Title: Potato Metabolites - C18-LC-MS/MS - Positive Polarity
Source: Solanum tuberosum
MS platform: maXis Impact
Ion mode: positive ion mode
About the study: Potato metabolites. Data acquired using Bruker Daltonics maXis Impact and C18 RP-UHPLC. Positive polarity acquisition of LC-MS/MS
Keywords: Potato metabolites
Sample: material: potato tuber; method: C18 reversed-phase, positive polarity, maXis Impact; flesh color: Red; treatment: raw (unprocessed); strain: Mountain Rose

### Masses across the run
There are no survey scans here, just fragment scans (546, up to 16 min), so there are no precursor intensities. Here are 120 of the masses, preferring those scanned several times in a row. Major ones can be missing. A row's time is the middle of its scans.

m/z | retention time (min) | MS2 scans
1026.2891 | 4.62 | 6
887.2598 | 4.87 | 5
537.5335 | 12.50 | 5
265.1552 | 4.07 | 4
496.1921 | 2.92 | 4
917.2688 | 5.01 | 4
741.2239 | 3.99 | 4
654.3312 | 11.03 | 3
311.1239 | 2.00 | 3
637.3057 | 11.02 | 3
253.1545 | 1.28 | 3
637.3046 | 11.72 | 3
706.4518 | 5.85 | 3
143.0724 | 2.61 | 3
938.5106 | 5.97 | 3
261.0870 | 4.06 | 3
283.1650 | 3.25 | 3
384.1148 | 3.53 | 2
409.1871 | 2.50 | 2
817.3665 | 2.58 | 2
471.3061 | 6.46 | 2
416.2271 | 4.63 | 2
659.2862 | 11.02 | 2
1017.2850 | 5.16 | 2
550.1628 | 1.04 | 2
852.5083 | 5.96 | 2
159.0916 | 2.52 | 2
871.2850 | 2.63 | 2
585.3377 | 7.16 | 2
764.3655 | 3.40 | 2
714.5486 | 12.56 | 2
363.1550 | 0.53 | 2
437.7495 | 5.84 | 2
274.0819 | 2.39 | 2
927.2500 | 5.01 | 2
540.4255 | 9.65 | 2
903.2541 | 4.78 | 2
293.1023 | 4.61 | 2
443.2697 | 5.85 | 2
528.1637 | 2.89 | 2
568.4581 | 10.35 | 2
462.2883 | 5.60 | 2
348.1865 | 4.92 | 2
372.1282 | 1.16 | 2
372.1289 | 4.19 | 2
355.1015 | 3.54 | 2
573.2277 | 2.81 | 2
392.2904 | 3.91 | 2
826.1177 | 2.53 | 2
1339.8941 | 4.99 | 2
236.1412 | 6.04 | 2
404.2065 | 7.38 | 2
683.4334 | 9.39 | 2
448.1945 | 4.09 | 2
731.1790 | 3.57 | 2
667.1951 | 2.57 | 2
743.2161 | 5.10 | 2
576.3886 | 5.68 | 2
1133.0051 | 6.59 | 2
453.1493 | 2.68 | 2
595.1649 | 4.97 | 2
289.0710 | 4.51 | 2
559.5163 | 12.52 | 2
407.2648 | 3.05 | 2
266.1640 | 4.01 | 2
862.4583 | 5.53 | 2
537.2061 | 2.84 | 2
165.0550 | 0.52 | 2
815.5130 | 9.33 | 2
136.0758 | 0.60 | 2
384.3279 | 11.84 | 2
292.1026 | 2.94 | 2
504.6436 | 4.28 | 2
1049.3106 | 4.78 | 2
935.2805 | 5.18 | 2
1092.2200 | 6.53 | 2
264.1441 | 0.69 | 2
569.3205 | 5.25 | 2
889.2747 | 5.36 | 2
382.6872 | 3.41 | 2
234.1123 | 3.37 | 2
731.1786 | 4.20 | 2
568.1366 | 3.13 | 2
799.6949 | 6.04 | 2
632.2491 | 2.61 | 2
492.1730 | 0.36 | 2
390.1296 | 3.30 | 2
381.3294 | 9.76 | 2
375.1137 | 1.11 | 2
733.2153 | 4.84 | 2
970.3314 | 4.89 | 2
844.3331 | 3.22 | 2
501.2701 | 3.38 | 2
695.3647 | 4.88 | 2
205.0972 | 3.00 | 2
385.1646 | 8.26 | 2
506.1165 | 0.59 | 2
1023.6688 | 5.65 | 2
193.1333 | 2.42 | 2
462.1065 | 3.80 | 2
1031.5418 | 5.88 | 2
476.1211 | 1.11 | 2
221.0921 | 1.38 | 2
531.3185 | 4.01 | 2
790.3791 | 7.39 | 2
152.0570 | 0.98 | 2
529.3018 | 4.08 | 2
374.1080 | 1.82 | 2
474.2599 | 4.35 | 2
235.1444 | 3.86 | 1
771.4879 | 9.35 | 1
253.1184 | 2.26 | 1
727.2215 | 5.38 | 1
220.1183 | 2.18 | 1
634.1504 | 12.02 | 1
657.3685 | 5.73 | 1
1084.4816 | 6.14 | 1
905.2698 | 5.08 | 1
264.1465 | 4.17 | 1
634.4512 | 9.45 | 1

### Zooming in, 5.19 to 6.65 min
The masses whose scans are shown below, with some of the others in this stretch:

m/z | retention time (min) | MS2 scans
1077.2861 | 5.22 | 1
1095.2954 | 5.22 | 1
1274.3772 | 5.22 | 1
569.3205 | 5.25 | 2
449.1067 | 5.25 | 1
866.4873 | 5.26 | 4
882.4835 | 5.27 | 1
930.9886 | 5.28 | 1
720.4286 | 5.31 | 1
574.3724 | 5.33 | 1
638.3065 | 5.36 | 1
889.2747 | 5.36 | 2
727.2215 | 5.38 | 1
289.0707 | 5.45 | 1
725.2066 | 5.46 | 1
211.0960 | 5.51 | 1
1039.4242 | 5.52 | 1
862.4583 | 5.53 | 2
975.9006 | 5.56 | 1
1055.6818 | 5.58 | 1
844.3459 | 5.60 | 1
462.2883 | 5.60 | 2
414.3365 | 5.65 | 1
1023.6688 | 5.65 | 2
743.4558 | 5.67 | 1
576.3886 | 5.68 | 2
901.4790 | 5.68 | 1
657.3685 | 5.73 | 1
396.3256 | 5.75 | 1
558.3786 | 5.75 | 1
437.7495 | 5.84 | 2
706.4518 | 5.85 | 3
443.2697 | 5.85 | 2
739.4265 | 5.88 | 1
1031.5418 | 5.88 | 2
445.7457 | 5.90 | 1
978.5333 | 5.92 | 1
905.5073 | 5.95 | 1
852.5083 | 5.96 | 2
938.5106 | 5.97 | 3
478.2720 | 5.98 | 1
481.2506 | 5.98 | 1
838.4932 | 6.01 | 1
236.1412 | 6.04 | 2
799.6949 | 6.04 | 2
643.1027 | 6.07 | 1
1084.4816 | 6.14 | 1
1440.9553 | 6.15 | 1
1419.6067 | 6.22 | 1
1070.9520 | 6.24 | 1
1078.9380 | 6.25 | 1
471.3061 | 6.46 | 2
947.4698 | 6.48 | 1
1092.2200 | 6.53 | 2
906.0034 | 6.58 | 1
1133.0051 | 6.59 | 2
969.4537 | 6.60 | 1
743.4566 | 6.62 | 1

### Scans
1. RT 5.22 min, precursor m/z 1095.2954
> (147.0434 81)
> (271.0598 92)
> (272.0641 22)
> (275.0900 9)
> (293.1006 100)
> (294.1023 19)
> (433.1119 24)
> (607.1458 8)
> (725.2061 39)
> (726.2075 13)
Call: C52H55O26+; most likely C52H55O26 as [M]+. No structure assigned. This scan alone may not settle the call.
Peak assignments: 147.0434 = C9H7O2+; 271.0598 = C15H11O5+; 275.0900 = C15H15O5+; 293.1006 = C15H17O6+; 433.1119 = C21H21O10+; 607.1458 = C31H27O13+; 725.2061 = C36H37O16+

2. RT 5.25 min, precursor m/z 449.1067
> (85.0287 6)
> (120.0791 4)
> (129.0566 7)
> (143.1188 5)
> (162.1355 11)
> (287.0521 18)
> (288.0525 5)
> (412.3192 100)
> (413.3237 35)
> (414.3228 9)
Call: The ion is C21H21O11+. This scan alone may not settle the call. Some main peaks are unassigned, so the spectrum may be mixed.

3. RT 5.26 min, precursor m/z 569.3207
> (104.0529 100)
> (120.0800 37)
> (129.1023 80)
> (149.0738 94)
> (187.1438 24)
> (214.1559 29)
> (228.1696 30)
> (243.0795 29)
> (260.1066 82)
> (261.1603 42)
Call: Low-mass fragments fit 120.0800 C8H10N+. Often a marker: 120.0800 (phenylalanine immonium); isomers are possible. No confident formula. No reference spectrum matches.

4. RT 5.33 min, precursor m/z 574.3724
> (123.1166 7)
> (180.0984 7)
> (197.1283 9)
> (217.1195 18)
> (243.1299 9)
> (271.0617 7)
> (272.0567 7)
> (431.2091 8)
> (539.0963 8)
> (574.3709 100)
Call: Low-mass fragments fit 123.1166 C9H15+. No confident formula. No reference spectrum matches.

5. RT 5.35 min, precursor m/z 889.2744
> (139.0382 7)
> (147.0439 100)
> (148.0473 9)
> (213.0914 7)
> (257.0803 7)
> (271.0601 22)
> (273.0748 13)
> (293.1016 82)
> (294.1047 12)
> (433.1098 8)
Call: Tentative composition C42H49O21+. This ion alone may not settle the call.
Peak assignments: 139.0382 = C7H7O3+; 147.0439 = C9H7O2+; 213.0914 = C14H13O2+; 257.0803 = C15H13O4+; 271.0601 = C15H11O5+; 273.0748 = C15H13O5+; 293.1016 = C15H17O6+

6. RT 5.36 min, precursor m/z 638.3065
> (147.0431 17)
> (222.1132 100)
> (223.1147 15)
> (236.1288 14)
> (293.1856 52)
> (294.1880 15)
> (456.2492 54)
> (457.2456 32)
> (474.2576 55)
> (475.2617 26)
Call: Tentatively O=C(CCc1ccc(O)c(O)c1)NCCCCN(CCCNC(=O)CCc1ccc(O)c(O)c1)C(=O)CCc1ccc(O)c(O)c1 (C34H43N3O9, [M+H]+). Class: Phenols.
Structure candidates for C34H43N3O9 [M+H]+, most likely first: O=C(CCc1ccc(O)c(O)c1)NCCCCN(CCCNC(=O)CCc1ccc(O)c(O)c1)C(=O)CCc1ccc(O)c(O)c1 (0.54); other (0.46)
Peak assignments: 222.1132 = C12H16NO3+; 236.1288 = C13H18NO3+; 293.1856 = C16H25N2O3+; 456.2492 = C25H34N3O5+

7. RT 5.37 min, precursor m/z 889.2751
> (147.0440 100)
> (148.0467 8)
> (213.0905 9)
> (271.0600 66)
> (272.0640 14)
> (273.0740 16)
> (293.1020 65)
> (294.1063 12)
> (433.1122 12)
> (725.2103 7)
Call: Tentative composition C42H49O21+. This ion alone may not settle the call.
Peak assignments: 147.0440 = C9H7O2+; 213.0905 = C14H13O2+; 271.0600 = C15H11O5+; 293.1020 = C15H17O6+; 433.1122 = C21H21O10+

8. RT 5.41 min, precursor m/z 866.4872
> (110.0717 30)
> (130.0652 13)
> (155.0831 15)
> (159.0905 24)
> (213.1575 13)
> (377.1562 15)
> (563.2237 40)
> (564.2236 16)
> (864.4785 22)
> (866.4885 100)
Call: Low-mass fragments fit 130.0652 C9H8N+. Often a marker: 130.0652 (indole methylene); isomers are possible. No confident formula. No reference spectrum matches.

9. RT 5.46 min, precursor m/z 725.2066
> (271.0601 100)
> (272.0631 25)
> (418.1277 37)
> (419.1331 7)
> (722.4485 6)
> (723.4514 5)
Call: Tentative composition C36H37O16+. Class: Flavonoids.
Structure candidates for C36H37O16 [M]+, most likely first: Pelargonidin 3-(4'''-p-coumarylrutinoside), CC1OC(OCC2OC(Oc3cc4c(O)cc(O)cc4[o+]c3-c3ccc(O)cc3)C(O)C(O)C2O)C(O)C(O)C1OC(=O)C=Cc1ccc(O)cc1 (0.21); other (0.79)
Peak assignments: 271.0601 = C15H11O5+; 418.1277 = C21H22O9+•

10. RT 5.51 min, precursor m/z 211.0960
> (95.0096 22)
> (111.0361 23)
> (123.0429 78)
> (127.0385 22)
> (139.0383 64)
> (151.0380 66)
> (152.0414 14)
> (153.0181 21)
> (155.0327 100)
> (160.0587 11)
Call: Tentative composition C11H15O4+. The call may need more than this one scan.

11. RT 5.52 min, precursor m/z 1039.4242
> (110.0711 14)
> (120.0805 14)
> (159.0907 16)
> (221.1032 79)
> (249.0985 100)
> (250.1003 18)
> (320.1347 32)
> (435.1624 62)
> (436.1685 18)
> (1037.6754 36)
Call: Low-mass fragments fit 120.0805 C8H10N+, 110.0711 C5H8N3+. No confident formula. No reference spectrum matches.

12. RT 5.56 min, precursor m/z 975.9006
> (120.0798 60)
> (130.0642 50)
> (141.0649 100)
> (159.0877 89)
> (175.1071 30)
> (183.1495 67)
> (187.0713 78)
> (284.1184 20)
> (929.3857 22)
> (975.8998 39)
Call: Low-mass fragments fit 130.0642 C9H8N+, 120.0798 C8H10N+. Often a marker: 130.0642 (indole methylene), 120.0798 (phenylalanine immonium); isomers are possible. No confident formula. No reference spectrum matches.

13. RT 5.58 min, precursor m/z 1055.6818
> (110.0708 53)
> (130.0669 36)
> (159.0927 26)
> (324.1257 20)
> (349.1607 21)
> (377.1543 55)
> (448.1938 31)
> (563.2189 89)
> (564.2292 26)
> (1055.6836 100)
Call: Low-mass fragments fit 110.0708 C5H8N3+. Often a marker: 110.0708 (histidine immonium); isomers are possible. No confident formula. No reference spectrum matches.

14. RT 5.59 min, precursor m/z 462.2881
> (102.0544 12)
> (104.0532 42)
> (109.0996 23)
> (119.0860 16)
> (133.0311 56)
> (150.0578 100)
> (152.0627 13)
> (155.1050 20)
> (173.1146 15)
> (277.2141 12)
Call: Tentative composition C23H44NO6S+. This scan alone may not settle the call.
Peak assignments: 102.0544 = C4H8NO2+; 104.0532 = C4H10NS+; 119.0860 = C9H11+; 133.0311 = C5H9O2S+; 150.0578 = C5H12NO2S+

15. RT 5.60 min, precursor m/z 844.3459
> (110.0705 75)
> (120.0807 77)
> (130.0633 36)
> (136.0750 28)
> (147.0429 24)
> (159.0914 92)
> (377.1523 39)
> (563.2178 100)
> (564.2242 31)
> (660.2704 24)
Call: Low-mass fragments fit 159.0914 C10H11N2+, 120.0807 C8H10N+, 110.0705 C5H8N3+. Often a marker: 159.0914 (tryptophan immonium), 120.0807 (phenylalanine immonium), 110.0705 (histidine immonium); isomers are possible. No confident formula. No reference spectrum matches.

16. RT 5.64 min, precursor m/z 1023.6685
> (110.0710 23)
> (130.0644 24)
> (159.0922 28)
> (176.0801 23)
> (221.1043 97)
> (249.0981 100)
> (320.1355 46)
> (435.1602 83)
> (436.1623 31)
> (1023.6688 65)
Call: Low-mass fragments fit 130.0644 C9H8N+, 110.0710 C5H8N3+. Often a marker: 130.0644 (indole methylene), 110.0710 (histidine immonium); isomers are possible. No confident formula. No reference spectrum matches.

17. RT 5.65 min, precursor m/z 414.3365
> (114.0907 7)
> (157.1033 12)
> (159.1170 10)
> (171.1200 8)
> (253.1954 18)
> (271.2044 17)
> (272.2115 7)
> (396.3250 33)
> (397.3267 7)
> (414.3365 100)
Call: The ion is C27H44NO2+. This scan alone may not settle the call.
Structure candidates for C27H43NO2 [M+H]+, most likely first: Solasodine, CC1CCC2(NC1)OC1CC3C4CC=C5CC(O)CCC5(C)C4CCC3(C)C1C2C (0.18); CC1CCNC2(C1)OC1CC3C4CC=C5CC(O)CCC5(C)C4CCC3(C)C1C2C (0.07); Rubijervine, CC1CCC2C(C)C3C(CC4C5CC=C6CC(O)CCC6(C)C5CC(O)C43C)N2C1 (0.05); CCC1CCC2(CC3C(CC4C5CC=C6CC(O)CCC6(C)C5CCC34C)O2)NC1 (0.03); other (0.67)
Peak assignments: 114.0907 = C6H12NO+; 159.1170 = C12H15+; 253.1954 = C19H25+; 271.2044 = C19H27O+; 396.3250 = C27H42NO+ (loss of H2O); 414.3365 = C27H44NO2+ precursor

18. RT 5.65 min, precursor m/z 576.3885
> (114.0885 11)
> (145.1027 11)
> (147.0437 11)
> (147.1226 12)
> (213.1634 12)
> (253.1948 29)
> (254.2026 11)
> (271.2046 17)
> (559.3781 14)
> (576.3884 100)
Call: Tentative composition C33H54NO7+. This scan alone may not settle the call.

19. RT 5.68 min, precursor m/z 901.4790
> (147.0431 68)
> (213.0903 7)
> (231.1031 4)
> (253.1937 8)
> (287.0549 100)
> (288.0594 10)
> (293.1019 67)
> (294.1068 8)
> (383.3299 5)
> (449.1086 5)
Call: C45H73O18+; most likely C45H74O19 as [M+H-H2O]+. No structure assigned. Class: Steroids and steroid derivatives. This scan alone may not settle the call.
Structure candidates for C45H74O19 [M+H-H2O]+, most likely first: CC(CCC1(O)OC2CC3C4CC=C5CC(OC6OC(CO)C(O)C(O)C6OC6OC(CO)C(O)C(O)C6O)CCC5(C)C4CCC3(C)C2C1C)COC1OC(CO)C(O)C(O)C1O (0.04); Melongoside O, CC(CCC1(O)OC2CC3C4CC=C5CC(OC6OC(CO)C(O)C(OC7OC(CO)C(O)C(O)C7O)C6O)CCC5(C)C4CCC3(C)C2C1C)COC1OC(CO)C(O)C(O)C1O (0.04); CC(CCC1(O)OC2CC3C4CC=C5CC(OC6OC(CO)C(OC7OC(CO)C(O)C(O)C7O)C(O)C6O)CCC5(C)C4CCC3(C)C2C1C)COC1OC(CO)C(O)C(O)C1O (0.03); other (0.89)
Peak assignments: 147.0431 = C9H7O2+; 213.0903 = C14H13O2+; 253.1937 = C19H25+; 287.0549 = C15H11O6+; 293.1019 = C15H17O6+; 383.3299 = C27H43O+; 449.1086 = C21H21O11+

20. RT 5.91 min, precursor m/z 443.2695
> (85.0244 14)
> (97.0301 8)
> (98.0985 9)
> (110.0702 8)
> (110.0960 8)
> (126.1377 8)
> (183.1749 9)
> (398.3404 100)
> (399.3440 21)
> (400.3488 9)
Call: Low-mass fragments fit 110.0960 C7H12N+. No confident formula. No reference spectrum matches.

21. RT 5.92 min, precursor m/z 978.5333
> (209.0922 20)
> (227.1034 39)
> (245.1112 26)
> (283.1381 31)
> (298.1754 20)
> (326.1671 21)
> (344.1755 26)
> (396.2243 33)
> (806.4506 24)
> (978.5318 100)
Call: No confident formula. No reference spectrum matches.

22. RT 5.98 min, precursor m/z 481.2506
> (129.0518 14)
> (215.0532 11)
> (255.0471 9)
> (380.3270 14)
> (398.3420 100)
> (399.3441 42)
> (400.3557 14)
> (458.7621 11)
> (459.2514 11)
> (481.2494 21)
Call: No confident formula. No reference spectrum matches.

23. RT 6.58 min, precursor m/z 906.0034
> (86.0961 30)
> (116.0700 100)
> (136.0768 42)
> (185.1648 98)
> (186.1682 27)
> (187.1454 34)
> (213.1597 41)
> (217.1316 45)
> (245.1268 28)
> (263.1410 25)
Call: Low-mass fragments fit 116.0700 C5H10NO2+, 86.0961 C5H12N+. Often a marker: 86.0961 (leucine or isoleucine immonium); isomers are possible. No confident formula. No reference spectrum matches.

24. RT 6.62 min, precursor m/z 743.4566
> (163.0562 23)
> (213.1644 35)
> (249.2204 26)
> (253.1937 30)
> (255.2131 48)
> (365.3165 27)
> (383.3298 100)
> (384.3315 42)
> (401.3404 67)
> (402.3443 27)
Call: No confident formula. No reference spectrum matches.

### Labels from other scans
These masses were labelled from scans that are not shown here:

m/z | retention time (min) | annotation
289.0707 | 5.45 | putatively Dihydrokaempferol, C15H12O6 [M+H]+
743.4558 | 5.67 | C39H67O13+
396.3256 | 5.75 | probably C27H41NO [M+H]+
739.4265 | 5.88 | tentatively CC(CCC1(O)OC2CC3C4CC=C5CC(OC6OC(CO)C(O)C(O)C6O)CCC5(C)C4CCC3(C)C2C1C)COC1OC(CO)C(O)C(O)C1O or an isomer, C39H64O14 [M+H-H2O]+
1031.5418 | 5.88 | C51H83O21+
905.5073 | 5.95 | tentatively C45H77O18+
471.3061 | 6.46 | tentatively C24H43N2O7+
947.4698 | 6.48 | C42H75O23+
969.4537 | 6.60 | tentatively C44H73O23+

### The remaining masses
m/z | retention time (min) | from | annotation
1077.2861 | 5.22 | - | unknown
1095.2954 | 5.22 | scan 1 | probably C52H55O26 [M]+
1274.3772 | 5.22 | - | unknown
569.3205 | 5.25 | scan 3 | unknown
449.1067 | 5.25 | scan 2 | probably C21H21O11+ (the spectrum may be mixed)
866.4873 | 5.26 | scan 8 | unknown
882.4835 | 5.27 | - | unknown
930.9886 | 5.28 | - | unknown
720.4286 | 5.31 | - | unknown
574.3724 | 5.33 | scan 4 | unknown
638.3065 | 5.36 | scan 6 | tentatively O=C(CCc1ccc(O)c(O)c1)NCCCCN(CCCNC(=O)CCc1ccc(O)c(O)c1)C(=O)CCc1ccc(O)c(O)c1, C34H43N3O9 [M+H]+
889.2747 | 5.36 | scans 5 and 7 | tentatively C42H49O21+
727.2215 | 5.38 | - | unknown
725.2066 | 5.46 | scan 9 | tentatively C36H37O16+
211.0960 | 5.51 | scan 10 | tentatively C11H15O4+
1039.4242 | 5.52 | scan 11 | unknown
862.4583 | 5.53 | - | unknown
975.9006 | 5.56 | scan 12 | unknown
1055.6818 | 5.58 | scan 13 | unknown
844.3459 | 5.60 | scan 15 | unknown
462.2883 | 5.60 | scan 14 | tentatively C23H44NO6S+
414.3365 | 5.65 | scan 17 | probably C27H44NO2+
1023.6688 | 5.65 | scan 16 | unknown
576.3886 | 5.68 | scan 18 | tentatively C33H54NO7+
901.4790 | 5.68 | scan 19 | probably C45H74O19 [M+H-H2O]+
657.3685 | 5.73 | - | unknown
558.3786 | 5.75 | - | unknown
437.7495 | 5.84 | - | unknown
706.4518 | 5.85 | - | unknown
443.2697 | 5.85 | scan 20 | unknown
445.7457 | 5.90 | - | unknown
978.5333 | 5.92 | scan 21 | unknown
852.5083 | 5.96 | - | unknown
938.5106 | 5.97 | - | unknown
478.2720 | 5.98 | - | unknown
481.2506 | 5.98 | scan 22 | unknown
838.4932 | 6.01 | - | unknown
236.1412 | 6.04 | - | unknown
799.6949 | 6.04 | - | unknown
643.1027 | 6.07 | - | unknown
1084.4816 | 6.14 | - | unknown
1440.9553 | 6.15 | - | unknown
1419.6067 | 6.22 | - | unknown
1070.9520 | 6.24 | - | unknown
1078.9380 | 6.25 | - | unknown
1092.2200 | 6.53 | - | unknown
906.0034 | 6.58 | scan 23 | unknown
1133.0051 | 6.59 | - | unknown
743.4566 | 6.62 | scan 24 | unknown